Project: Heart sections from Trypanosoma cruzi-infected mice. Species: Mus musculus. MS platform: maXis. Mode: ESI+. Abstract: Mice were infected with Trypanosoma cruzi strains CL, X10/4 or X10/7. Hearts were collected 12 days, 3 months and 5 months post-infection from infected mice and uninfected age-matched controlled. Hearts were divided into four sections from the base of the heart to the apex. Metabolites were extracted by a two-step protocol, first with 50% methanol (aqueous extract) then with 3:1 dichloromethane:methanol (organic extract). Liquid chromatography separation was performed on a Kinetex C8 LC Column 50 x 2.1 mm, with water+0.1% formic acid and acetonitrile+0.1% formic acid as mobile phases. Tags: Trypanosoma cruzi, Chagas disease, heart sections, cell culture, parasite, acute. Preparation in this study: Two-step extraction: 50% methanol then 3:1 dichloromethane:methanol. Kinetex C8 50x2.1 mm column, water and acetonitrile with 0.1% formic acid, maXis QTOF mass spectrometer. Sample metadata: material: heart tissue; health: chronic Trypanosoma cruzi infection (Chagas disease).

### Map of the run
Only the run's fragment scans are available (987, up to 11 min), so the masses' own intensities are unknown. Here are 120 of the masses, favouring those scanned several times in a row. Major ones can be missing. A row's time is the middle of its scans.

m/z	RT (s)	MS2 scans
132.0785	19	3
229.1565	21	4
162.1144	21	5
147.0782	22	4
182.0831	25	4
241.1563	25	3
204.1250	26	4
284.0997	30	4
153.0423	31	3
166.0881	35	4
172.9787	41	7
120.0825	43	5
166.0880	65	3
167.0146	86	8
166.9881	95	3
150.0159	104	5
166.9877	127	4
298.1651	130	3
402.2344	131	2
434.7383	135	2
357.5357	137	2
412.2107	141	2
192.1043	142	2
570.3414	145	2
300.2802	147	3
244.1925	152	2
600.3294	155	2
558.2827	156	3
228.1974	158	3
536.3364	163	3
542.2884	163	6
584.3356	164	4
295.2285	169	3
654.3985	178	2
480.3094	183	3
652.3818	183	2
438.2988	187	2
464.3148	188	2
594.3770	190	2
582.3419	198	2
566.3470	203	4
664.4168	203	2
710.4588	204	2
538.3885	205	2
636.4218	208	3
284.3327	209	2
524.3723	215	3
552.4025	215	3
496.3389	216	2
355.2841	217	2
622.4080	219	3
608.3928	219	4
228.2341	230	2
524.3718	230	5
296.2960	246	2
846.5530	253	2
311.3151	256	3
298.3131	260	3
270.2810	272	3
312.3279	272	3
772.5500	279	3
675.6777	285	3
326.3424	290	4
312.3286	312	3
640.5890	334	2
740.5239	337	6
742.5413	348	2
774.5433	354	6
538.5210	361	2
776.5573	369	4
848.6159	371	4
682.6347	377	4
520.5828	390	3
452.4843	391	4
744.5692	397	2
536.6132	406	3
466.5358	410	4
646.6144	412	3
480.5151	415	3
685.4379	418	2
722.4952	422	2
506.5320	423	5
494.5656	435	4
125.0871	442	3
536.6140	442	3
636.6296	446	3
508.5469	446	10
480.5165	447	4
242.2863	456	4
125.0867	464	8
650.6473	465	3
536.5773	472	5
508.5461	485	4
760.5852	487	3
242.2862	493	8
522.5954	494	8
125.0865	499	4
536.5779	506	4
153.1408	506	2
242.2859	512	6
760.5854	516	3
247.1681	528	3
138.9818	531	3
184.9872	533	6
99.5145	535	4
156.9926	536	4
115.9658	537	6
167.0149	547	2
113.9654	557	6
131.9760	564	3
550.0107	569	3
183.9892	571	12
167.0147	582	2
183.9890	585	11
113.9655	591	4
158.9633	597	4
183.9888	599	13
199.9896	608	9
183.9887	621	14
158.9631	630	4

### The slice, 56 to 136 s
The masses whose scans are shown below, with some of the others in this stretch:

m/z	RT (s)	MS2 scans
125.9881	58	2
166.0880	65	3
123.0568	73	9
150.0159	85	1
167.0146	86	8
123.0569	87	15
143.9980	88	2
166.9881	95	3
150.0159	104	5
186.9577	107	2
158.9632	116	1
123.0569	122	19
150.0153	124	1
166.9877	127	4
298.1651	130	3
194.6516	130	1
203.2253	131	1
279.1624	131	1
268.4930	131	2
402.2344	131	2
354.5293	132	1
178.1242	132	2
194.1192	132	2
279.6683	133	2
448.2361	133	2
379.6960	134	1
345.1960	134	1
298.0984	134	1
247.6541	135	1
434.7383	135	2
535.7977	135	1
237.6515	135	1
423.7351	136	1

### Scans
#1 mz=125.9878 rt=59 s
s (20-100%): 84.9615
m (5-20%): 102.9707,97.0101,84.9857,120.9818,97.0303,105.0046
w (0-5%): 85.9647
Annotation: Likely inorganic or metal-containing ion. Confidence 0.80.

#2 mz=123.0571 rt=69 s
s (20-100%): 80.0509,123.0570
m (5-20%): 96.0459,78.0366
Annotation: Losses from the precursor: HCN to 96.0459, HNCO to 80.0509, CH3NO to 78.0366. Small ions: 96.0459 C5H6NO+, 80.0509 C5H6N+.

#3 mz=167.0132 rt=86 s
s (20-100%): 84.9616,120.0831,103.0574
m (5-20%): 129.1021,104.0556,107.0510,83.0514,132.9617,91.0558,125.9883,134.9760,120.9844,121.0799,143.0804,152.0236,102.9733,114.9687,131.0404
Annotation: Probably not a sample metabolite as such: calcium adduct ion, CaC5H7N2O2+. A better scan would help confirm this. Confidence 0.84.

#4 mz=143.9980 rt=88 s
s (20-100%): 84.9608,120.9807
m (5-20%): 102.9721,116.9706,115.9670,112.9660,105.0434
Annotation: Likely inorganic or metal-containing ion. Confidence 0.80.

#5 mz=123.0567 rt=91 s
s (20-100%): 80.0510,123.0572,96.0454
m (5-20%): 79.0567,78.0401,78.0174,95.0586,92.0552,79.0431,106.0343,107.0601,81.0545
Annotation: Losses from the precursor: HCN to 96.0454, HNCO to 80.0510. Small ions: 96.0454 C5H6NO+, 80.0510 C5H6N+.

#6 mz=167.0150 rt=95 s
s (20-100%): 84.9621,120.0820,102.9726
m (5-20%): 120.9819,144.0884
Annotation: Likely inorganic or metal-containing ion. Confidence 0.80.

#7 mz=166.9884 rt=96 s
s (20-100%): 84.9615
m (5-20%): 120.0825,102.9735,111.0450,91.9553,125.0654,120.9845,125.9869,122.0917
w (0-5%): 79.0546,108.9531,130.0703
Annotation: Likely inorganic or metal-containing ion. Confidence 0.80.

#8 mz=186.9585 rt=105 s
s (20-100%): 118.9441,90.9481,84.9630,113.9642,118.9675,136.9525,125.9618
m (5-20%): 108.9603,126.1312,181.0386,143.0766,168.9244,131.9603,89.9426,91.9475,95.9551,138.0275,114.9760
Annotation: Likely inorganic or metal-containing ion. A better scan would help confirm this. Confidence 0.74.

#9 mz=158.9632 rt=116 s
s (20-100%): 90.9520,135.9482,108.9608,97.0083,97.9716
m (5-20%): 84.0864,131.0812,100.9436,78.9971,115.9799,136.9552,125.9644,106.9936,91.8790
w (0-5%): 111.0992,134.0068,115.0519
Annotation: Likely salt cluster ion. A better scan would help confirm this. Confidence 0.76.

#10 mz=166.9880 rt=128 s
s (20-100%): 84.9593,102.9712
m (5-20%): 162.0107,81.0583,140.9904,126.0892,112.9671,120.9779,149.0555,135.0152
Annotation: Likely inorganic or metal-containing ion. Confidence 0.80.

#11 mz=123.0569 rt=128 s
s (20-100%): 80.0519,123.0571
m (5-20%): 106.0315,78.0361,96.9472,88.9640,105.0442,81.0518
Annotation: Losses from the precursor: HNCO to 80.0519, CH3NO to 78.0361.

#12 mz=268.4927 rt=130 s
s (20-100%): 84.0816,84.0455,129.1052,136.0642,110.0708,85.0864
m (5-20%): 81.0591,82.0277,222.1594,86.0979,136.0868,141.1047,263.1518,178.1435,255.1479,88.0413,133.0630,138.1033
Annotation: Unknown.

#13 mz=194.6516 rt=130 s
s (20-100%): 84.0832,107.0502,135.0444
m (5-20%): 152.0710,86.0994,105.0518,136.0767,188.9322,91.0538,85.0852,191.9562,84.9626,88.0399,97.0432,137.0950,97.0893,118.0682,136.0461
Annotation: Unknown.

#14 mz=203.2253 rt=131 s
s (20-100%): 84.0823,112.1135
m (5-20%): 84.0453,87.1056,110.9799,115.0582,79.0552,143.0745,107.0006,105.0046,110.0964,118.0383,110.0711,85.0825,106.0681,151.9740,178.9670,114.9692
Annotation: Best ion formula, uncertain: C10H27N4+. A better scan would help confirm this. Much of the strong signal is not assigned to this ion.

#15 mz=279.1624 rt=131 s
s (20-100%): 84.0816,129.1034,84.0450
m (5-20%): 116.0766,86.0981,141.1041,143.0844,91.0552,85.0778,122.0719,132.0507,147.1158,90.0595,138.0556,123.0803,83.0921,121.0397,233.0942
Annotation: Small ions: 91.0552 C7H7+, 84.0816 C5H10N+. Possible markers: 84.0816 (lysine or pipecolate immonium).

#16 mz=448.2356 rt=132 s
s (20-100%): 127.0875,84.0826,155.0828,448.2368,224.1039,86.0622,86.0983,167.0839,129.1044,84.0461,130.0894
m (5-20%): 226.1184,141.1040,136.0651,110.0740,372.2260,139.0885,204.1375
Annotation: No annotation.

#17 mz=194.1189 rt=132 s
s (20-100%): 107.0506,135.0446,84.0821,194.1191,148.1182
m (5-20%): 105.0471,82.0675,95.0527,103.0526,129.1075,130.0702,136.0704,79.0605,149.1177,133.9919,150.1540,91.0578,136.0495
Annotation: Ion C11H16NO2+, likely [M+H]+ of C11H15NO2; structure open. Confidence 0.86.
Peaks: 194.1191 C11H16NO2+ precursor; 135.0446 C8H7O2+ (loss of C3H9N); 107.0506 C7H7O+ (loss of C4H9NO); 84.0821 C5H10N+

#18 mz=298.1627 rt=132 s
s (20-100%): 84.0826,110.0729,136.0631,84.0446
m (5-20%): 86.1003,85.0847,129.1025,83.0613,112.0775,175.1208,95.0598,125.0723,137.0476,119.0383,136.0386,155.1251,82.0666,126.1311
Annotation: Best ion formula, uncertain: C13H25NNaO5+. This ion alone may not settle the call. Much of the strong signal is not assigned to this ion.

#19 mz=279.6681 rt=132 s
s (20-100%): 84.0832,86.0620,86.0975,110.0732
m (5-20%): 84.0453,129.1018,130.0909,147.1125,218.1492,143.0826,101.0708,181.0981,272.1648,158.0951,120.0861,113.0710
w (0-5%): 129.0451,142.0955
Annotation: Not annotated.

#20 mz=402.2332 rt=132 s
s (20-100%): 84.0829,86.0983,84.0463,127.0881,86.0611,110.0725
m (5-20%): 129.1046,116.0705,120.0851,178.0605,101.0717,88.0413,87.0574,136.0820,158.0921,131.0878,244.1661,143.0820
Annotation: Small ions: 127.0881 C6H11N2O+, 116.0705 C5H10NO2+, 101.0717 C4H9N2O+, 86.0611 C4H8NO+.

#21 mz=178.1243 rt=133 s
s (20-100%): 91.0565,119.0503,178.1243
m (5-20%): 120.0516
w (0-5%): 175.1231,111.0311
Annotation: Composition C11H16NO+; not identified further. A better scan would help confirm this. Much of the strong signal is not assigned to this ion.

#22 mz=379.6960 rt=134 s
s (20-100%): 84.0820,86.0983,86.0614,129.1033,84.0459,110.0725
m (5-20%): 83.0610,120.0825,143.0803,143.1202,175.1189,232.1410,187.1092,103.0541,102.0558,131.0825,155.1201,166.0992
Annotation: Small ions: 129.1033 C6H13N2O+, 103.0541 C8H7+, 102.0558 C4H8NO2+, 86.0614 C4H8NO+, 84.0820 C5H10N+, 84.0459 C4H6NO+, 83.0610 C4H7N2+. Possible markers: 84.0820 (lysine or pipecolate immonium), 84.0459 (glutamate or glutamine fragment).

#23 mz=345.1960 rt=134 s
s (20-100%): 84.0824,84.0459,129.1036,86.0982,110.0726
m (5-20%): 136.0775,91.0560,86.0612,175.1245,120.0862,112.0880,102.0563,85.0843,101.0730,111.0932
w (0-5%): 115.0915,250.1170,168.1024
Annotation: Small ions: 129.1036 C6H13N2O+, 102.0563 C4H8NO2+, 86.0612 C4H8NO+, 84.0459 C4H6NO+. Possible markers: 84.0459 (glutamate or glutamine fragment).

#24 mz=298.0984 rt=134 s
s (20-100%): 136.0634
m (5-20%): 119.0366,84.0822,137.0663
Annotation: [M+H]+ of C11H15N5O3S; probably 5'-methylthioadenosine, CSCC1OC(n2cnc3c(N)ncnc32)C(O)C1O or a near isomer. Confidence 0.75. Likely class: 5'-deoxyribonucleosides.
Structure candidates for C11H15N5O3S [M+H]+, most likely first: 5'-methylthioadenosine, CSCC1OC(n2cnc3c(N)ncnc32)C(O)C1O, p=38%; something else, p=62%
Peaks: 84.0822 C5H10N+

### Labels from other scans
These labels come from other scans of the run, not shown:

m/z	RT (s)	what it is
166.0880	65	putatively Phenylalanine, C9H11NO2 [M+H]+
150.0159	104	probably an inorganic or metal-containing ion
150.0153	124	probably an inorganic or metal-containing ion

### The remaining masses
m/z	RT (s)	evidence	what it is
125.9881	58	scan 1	probably an inorganic or metal-containing ion
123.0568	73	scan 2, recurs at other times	not assigned (perhaps background, or a peak's tail)
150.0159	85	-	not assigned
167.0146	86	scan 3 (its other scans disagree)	probably a calcium adduct ion
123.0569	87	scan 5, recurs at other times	not assigned (perhaps background, or a peak's tail)
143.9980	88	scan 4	probably an inorganic or metal-containing ion
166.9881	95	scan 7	probably an inorganic or metal-containing ion
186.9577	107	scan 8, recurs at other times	probably an inorganic or metal-containing ion (perhaps background, or a peak's tail)
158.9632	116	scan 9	probably a salt cluster ion
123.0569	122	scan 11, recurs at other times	not assigned (perhaps background, or a peak's tail)
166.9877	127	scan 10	probably an inorganic or metal-containing ion
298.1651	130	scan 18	tentatively C13H25NNaO5+ (the spectrum may be mixed)
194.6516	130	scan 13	not assigned
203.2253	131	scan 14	tentatively C10H27N4+ (the spectrum may be mixed)
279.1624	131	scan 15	not assigned
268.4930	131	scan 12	not assigned
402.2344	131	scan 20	not assigned
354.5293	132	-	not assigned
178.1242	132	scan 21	probably C11H16NO+ (the spectrum may be mixed)
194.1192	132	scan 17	probably C11H15NO2 [M+H]+
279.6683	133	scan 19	not assigned
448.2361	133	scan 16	not assigned
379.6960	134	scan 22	not assigned
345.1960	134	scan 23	not assigned
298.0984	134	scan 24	likely 5'-methylthioadenosine or an isomer, C11H15N5O3S [M+H]+
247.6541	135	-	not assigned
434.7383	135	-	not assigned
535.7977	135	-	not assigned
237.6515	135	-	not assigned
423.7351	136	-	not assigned